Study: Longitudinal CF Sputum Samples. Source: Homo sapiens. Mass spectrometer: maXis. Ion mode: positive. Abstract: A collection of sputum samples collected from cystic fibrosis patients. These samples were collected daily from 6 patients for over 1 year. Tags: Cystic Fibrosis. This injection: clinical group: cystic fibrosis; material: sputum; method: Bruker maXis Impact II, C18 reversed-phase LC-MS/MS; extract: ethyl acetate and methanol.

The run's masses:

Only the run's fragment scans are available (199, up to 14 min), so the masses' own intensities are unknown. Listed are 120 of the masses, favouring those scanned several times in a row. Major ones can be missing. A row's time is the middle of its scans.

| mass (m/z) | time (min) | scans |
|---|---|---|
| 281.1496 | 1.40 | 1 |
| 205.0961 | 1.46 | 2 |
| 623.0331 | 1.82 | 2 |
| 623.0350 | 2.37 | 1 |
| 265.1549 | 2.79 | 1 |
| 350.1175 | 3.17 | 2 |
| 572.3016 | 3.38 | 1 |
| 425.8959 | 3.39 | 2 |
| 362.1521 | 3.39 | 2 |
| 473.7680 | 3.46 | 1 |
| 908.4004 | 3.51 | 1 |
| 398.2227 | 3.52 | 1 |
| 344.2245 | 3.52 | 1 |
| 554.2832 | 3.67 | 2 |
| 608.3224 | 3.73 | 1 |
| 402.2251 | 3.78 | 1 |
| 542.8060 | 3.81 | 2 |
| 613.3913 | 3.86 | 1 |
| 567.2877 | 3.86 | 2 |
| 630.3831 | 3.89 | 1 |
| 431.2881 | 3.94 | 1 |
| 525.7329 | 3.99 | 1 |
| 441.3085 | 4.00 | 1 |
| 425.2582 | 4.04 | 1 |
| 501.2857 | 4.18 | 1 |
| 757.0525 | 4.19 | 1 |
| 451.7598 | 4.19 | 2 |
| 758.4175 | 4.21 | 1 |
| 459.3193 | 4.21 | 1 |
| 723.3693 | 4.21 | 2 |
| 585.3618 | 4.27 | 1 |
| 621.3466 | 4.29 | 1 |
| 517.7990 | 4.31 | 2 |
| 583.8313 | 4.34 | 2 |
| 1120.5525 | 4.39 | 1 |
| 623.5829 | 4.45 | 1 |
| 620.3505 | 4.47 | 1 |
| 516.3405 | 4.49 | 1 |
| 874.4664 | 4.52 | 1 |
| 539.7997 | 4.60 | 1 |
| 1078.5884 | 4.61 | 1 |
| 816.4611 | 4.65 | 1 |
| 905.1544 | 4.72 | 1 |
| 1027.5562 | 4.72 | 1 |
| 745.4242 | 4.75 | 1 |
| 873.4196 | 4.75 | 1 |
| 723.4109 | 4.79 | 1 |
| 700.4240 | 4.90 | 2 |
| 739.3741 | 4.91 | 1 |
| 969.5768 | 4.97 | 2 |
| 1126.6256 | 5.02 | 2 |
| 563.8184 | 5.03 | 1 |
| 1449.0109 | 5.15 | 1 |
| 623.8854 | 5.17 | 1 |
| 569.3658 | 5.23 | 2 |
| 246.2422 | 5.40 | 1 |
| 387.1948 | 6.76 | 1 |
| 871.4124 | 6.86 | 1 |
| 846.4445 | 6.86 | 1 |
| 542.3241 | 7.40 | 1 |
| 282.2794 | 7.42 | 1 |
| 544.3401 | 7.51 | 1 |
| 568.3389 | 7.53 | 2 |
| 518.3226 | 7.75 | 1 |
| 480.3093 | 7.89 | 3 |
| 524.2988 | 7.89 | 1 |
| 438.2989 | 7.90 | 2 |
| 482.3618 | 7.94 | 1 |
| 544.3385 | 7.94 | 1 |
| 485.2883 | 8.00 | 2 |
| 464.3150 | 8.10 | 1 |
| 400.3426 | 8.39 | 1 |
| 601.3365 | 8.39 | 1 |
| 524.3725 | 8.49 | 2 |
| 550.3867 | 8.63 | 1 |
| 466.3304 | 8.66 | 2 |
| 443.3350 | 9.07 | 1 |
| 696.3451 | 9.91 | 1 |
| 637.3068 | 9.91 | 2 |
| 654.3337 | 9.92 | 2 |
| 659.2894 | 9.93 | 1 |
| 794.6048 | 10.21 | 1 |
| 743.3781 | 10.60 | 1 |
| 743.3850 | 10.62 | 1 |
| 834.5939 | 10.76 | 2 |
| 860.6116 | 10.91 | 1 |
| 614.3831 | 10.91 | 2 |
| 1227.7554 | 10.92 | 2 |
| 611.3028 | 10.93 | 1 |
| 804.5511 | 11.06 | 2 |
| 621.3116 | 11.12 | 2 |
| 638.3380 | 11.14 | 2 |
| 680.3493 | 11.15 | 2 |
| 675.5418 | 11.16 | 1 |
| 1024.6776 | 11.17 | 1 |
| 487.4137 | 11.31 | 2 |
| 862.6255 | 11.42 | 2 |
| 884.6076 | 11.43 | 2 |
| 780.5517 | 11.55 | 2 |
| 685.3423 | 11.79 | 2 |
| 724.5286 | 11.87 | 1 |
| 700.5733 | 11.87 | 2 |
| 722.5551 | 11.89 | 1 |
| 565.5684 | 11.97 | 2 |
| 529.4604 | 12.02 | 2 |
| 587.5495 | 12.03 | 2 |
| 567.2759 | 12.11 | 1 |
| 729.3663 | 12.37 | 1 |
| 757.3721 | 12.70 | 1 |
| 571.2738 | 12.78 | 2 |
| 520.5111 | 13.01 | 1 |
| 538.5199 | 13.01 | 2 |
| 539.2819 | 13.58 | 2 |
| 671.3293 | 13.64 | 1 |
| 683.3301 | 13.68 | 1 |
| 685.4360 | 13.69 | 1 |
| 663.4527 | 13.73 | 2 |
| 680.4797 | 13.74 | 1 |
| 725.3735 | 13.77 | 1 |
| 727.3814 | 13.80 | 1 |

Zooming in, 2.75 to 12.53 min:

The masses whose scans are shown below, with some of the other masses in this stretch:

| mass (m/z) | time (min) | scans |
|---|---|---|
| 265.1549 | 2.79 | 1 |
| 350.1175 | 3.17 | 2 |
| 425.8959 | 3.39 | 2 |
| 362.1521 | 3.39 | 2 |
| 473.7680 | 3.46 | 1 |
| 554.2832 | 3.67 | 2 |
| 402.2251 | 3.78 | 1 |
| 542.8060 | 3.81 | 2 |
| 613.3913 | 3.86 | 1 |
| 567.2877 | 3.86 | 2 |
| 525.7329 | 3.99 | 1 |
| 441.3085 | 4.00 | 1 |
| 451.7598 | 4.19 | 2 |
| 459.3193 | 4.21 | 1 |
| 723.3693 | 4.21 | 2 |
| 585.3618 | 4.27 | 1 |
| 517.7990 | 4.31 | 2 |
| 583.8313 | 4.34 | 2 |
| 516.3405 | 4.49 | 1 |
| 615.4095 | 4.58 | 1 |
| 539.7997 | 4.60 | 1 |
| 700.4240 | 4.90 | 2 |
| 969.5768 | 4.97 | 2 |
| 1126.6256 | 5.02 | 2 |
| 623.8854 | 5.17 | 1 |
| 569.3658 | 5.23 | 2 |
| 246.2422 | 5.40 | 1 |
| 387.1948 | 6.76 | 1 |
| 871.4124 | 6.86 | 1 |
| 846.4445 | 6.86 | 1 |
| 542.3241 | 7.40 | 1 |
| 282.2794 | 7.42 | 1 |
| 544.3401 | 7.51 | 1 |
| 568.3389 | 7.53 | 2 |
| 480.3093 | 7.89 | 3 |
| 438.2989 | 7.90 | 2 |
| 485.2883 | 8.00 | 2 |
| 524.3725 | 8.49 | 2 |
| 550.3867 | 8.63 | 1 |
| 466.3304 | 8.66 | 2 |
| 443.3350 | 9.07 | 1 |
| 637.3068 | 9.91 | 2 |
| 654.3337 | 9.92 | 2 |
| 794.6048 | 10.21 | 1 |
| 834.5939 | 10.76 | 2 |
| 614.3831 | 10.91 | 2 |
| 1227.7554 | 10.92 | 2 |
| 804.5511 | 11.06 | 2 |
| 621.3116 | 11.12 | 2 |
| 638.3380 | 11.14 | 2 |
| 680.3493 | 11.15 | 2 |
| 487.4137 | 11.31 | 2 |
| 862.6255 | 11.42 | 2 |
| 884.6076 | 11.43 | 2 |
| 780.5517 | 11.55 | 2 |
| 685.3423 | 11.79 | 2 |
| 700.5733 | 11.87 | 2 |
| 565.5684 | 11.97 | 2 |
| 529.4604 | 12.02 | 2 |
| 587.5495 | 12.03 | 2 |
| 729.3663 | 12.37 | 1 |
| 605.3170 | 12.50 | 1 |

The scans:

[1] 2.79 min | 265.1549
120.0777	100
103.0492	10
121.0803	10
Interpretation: Likely formula C14H20N2O3 ([M+H]+, ion C14H21N2O3+). Confidence 0.71.
Peak assignments: 103.0492: C3H7N2O2+ (C11H14O lost)

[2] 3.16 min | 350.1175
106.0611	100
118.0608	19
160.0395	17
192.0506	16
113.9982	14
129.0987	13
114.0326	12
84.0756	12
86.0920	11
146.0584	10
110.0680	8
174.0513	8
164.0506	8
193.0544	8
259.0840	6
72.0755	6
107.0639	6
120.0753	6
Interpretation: Likely Ampicillin, CC1(C)SC2C(NC(=O)C(N)c3ccccc3)C(=O)N2C1C(=O)O or a close isomer (C16H19N3O4S, [M+H]+). This scan alone may not settle the call. Confidence 0.73.
Peak assignments: 118.0608: C3H8N3O2+; 160.0395: C9H6NO2+ (C7H14N2O2S lost); 174.0513: C5H8N3O4+ (C11H12S lost)

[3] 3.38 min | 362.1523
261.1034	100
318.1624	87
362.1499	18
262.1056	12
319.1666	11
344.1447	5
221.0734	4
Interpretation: [M+H]+ of C18H20FN3O4: Levofloxacin, CC1COc2c(N3CCN(C)CC3)c(F)cc3c(=O)c(C(=O)O)cn1c23. Confidence 0.92.
Structure candidates for C18H20FN3O4 [M+H]+, most likely first: 92% Levofloxacin, CC1COc2c(N3CCN(C)CC3)c(F)cc3c(=O)c(C(=O)O)cn1c23; 8% none of these
Peak assignments: 261.1034: C14H14FN2O2+ (C4H7NO2 lost); 318.1624: C17H21FN3O2+ (CO2 lost); 362.1499: C18H21FN3O4+ precursor

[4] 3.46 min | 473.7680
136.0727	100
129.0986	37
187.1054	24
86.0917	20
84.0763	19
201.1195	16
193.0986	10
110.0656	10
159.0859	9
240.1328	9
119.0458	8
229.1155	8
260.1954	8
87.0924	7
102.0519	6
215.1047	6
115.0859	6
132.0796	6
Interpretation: Fragments with one fitting formula: 132.0796 C9H10N+, 115.0859 C5H11N2O+. No formula scored well. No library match.

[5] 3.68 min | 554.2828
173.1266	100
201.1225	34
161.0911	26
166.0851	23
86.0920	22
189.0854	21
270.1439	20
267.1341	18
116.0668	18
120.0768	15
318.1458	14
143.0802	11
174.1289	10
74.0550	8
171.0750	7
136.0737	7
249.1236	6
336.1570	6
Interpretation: Likely formula C25H39N5O9 ([M+H]+, ion C25H40N5O9+). Confidence 0.88.
Structure candidates for C25H39N5O9 [M+H]+, most likely first: 7% CC(C)CC(NC(=O)C(N)CO)C(=O)NC(CO)C(=O)NC(C(=O)NC(Cc1ccccc1)C(=O)O)C(C)O (in silico); 4% CCC(C)C(NC(=O)C(N)CO)C(=O)NC(CO)C(=O)NC(C(=O)NC(Cc1ccccc1)C(=O)O)C(C)O (in silico); 89% none of these
Peak assignments: 120.0768: C3H10N3O2+; 161.0911: C6H13N2O3+; 166.0851: C9H12NO2+; 201.1225: C9H17N2O3+; 249.1236: C13H17N2O3+; 267.1341: C13H19N2O4+; 270.1439: C12H20N3O4+

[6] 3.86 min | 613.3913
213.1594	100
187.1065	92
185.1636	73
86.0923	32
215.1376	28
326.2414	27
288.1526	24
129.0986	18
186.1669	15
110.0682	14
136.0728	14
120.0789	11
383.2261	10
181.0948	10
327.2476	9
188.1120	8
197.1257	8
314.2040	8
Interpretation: Likely formula C29H52N6O8 ([M+H]+, ion C29H53N6O8+). Confidence 0.86. Likely class: Polypeptides.
Peak assignments: 185.1636: C10H21N2O+; 187.1065: C8H15N2O3+; 213.1594: C11H21N2O2+; 215.1376: C10H19N2O3+; 288.1526: C10H20N6O4+•; 314.2040: C10H28N5O6+

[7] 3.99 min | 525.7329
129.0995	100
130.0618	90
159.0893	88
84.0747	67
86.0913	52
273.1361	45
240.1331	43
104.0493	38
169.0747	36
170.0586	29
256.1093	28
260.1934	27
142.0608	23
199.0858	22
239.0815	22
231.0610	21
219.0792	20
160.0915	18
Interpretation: Fragments with one fitting formula: 104.0493 C7H6N+. No formula scored well. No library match.

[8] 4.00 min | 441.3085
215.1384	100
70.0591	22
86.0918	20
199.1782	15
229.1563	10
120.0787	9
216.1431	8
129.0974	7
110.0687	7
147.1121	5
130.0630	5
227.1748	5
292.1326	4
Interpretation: Likely formula C22H40N4O5 ([M+H]+, ion C22H41N4O5+). Confidence 0.96.
Structure candidates for C22H40N4O5 [M+H]+, most likely first: 5% CCC(C)C(NC(=O)C(N)CC(C)C)C(=O)N1CCCC1C(=O)NC(C(=O)O)C(C)C (in silico); 4% CC(C)CC(N)C(=O)NC(CC(C)C)C(=O)N1CCCC1C(=O)NC(C(=O)O)C(C)C (in silico); 3% CCC(C)C(N)C(=O)NC(C(=O)N1CCCC1C(=O)NC(C(=O)O)C(C)C)C(C)CC (in silico); 3% CCC(C)C(N)C(=O)NC(CC(C)C)C(=O)N1CCCC1C(=O)NC(C(=O)O)C(C)C (in silico); 85% none of these
Peak assignments: 147.1121: C6H15N2O2+; 215.1384: C10H19N2O3+; 227.1748: C12H23N2O2+; 229.1563: C14H19N3+•

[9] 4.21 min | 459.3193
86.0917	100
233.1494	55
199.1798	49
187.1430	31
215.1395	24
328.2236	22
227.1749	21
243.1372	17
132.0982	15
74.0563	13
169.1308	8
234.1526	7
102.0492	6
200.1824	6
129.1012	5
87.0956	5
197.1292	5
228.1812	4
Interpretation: Likely formula C22H42N4O6 ([M+H]+, ion C22H43N4O6+). Confidence 1.00.
Peak assignments: 129.1012: C6H13N2O+; 187.1430: C9H19N2O2+; 197.1292: C10H17N2O2+; 199.1798: C11H23N2O+; 215.1395: C10H19N2O3+; 227.1749: C12H23N2O2+; 233.1494: C10H21N2O4+; 243.1372: C16H19O2+; 328.2236: C16H30N3O4+ (C6H13NO2 lost)

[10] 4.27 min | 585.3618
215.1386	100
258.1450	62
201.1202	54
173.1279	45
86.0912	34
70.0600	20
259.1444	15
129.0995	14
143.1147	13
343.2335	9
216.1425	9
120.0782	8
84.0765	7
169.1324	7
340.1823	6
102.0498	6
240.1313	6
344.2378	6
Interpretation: Likely formula C27H48N6O8 ([M+H]+, ion C27H49N6O8+). This scan alone may not settle the call. Confidence 0.91.
Peak assignments: 169.1324: C9H17N2O+; 173.1279: C8H17N2O2+; 215.1386: C10H19N2O3+; 258.1450: C11H20N3O4+; 259.1444: C15H19N2O2+; 340.1823: C11H26N5O7+; 343.2335: C16H31N4O4+

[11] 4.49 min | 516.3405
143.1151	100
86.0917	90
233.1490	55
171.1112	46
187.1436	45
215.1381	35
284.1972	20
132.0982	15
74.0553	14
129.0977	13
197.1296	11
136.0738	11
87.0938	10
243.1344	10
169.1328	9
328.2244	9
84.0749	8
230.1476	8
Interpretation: Likely formula C24H45N5O7 ([M+H]+, ion C24H46N5O7+).

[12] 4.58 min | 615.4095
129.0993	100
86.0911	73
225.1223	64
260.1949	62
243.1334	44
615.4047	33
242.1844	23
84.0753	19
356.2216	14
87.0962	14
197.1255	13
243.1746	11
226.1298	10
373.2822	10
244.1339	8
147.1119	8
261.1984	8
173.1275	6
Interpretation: Likely formula C29H54N6O8 ([M+H]+, ion C29H55N6O8+).

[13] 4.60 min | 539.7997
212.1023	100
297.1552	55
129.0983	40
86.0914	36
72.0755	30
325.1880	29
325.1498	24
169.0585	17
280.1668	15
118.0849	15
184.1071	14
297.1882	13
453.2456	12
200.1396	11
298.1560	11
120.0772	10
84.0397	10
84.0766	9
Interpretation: No formula scored well. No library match.

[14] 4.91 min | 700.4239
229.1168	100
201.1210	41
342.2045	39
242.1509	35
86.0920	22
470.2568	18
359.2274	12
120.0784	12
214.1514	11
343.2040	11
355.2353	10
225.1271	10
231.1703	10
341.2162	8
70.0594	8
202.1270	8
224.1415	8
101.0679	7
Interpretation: Likely formula C32H57N7O10 ([M+H]+, ion C32H58N7O10+). Confidence 0.90. Likely class: Carboxylic acids and derivatives.
Peak assignments: 225.1271: C16H17O+; 229.1168: C10H17N2O4+; 231.1703: C11H23N2O3+; 343.2040: C25H27O+; 359.2274: C16H31N4O5+; 470.2568: C16H36N7O9+

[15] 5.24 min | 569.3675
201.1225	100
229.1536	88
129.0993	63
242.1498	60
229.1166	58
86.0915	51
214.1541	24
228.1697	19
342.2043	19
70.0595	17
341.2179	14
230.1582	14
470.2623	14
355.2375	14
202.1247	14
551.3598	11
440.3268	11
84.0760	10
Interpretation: Likely formula C27H48N6O7 ([M+H]+, ion C27H49N6O7+). Confidence 0.71.
Peak assignments: 201.1225: C9H17N2O3+; 214.1541: C10H20N3O2+; 228.1697: C11H22N3O2+; 229.1536: C11H21N2O3+; 242.1498: C11H20N3O3+; 341.2179: C16H29N4O4+; 342.2043: C18H30O6+•; 440.3268: C25H40N6O+•

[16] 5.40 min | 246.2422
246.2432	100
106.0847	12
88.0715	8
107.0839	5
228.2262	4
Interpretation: Ion formula probably C14H32NO2+.

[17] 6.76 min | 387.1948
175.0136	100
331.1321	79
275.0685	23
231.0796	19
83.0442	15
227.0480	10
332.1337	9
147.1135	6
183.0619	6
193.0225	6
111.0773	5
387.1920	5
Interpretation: Ion formula probably C21H27N2O5+. This scan alone may not settle the call.

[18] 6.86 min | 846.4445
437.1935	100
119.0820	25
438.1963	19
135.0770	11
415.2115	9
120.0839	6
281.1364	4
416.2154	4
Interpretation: Ion formula probably C48H64NO12+. Another ion of the same compound would help confirm this. Confidence 0.75.
Peak assignments: 281.1364: C15H21O5+; 415.2115: C24H31O6+; 437.1935: C26H29O6+

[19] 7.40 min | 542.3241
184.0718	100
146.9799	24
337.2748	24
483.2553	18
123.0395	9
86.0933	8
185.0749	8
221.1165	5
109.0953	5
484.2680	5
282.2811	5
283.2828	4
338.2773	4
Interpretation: Ion formula probably C26H50NNaO7P+. Confidence 0.87. Likely class: Glycerophospholipids.
Peak assignments: 221.1165: C13H17O3+; 337.2748: C21H37O3+

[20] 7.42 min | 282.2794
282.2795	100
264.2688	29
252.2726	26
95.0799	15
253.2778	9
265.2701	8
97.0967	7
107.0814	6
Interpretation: Ion formula probably C18H36NO+. Possibly formed in the source.

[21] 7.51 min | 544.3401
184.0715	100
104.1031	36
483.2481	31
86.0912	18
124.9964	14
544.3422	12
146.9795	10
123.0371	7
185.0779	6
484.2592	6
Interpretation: The ion is C28H51NO7P+. This scan alone may not settle the call.

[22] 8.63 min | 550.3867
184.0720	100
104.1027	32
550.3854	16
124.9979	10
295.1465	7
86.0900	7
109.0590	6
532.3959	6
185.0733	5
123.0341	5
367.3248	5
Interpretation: [M+H]+ of LPC 20:1, C28H56NO7P; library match, given at the level the spectrum supports.
Peak assignments: 184.0720: C5H15NO4P+; 550.3854: C28H57NO7P+ precursor

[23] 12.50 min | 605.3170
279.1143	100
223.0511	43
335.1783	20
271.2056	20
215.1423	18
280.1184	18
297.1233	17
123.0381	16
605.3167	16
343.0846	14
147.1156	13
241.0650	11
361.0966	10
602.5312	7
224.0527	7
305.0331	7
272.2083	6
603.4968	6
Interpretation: Formula C33H50O6P2, ion [M+H]+. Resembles Bis (2,4-di-tert-butylphenyl) pentaerythritol diphosphite (CC(C)(C)c1ccc(OP2OCC3(CO2)COP(Oc2ccc(C(C)(C)C)cc2C(C)(C)C)OC3)c(C(C)(C)C)c1) but not peak for peak; possibly an isomer.
Peak assignments: 215.1423: C15H19O+; 223.0511: C11H12O3P+; 271.2056: C19H27O+; 279.1143: C15H20O3P+; 335.1783: C19H28O3P+; 605.3167: C33H51O6P2+ precursor

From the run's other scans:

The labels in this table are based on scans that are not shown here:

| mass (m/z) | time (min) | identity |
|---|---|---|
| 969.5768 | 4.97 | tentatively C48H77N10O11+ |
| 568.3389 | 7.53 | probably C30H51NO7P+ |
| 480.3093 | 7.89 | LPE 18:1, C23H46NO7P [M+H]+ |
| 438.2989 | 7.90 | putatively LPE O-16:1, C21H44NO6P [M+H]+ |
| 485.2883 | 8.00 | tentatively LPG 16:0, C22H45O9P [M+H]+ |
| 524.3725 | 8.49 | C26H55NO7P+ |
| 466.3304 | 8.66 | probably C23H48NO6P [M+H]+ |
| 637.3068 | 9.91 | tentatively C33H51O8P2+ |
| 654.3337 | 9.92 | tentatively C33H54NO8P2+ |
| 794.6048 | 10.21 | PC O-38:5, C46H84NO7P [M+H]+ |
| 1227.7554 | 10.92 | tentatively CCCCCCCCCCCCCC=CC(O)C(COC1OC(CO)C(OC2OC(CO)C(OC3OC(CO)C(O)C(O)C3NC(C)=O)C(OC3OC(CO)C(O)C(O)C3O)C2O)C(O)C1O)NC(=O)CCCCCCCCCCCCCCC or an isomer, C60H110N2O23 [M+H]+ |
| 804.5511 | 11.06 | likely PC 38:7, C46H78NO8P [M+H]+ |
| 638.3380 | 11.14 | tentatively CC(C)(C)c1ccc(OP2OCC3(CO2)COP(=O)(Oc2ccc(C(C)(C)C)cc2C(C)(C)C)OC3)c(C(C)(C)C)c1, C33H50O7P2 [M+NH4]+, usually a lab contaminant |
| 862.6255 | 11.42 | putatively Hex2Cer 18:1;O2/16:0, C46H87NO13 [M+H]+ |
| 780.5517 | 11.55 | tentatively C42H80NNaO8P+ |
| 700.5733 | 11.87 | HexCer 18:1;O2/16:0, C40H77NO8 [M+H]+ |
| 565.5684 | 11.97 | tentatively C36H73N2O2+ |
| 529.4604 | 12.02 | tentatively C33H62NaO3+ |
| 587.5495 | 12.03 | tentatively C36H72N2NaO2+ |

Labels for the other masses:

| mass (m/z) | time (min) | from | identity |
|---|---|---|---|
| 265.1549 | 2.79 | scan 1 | probably C14H20N2O3 [M+H]+ |
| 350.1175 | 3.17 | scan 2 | likely Ampicillin or an isomer, C16H19N3O4S [M+H]+ |
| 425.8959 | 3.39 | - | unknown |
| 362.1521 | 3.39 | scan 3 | Levofloxacin, C18H20FN3O4 [M+H]+ |
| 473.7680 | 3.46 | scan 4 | unknown |
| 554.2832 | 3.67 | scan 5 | probably C25H39N5O9 [M+H]+ |
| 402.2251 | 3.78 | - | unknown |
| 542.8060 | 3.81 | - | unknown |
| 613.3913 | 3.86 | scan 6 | probably C29H52N6O8 [M+H]+ |
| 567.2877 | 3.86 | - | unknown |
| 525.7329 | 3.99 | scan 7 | unknown |
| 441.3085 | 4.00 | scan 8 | probably C22H40N4O5 [M+H]+ |
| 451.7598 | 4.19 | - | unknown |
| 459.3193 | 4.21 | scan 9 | probably C22H42N4O6 [M+H]+ |
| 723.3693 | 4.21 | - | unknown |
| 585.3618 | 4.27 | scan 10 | probably C27H48N6O8 [M+H]+ |
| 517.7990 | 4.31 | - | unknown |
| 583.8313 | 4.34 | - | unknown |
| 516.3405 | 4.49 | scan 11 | probably C24H45N5O7 [M+H]+ |
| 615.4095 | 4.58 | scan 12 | probably C29H54N6O8 [M+H]+ |
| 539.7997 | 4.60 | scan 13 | unknown |
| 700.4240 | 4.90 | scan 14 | probably C32H57N7O10 [M+H]+ |
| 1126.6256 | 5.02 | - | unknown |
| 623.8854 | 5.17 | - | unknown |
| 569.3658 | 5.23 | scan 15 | probably C27H48N6O7 [M+H]+ |
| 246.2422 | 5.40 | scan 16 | tentatively C14H32NO2+ |
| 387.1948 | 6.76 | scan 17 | tentatively C21H27N2O5+ |
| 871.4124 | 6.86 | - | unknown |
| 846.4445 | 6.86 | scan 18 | tentatively C48H64NO12+ |
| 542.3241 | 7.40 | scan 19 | tentatively C26H50NNaO7P+ |
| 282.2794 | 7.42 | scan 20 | tentatively C18H36NO+ |
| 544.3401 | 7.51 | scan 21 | probably C28H51NO7P+ |
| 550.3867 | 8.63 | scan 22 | putatively LPC 20:1, C28H56NO7P [M+H]+ |
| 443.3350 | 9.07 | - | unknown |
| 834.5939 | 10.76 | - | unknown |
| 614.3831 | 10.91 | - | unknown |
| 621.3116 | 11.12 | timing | probably [M+H]+ of the molecule that gives 638.3380 (C33H50O7P2), usually a lab contaminant |
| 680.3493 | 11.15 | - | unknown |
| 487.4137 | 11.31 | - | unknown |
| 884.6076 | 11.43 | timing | probably [M+Na]+ of the molecule that gives 862.6255 (putatively Hex2Cer 18:1;O2/16:0) |
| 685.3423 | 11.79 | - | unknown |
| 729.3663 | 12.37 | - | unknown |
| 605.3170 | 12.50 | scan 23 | tentatively Bis (2,4-di-tert-butylphenyl) pentaerythritol diphosphite or an isomer, C33H50O6P2 [M+H]+, usually a lab contaminant |

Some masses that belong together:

- At 11.14 min, 2 masses probably come from one molecule, tentatively CC(C)(C)c1ccc(OP2OCC3(CO2)COP(=O)(Oc2ccc(C(C)(C)C)cc2C(C)(C)C)OC3)c(C(C)(C)C)c1 (C33H50O7P2), usually a lab contaminant: 638.3380 [M+NH4]+ and 621.3116 [M+H]+.
- At 11.42 min, 2 masses probably come from one molecule, putatively Hex2Cer 18:1;O2/16:0 (C46H87NO13): 862.6255 [M+H]+ and 884.6076 [M+Na]+.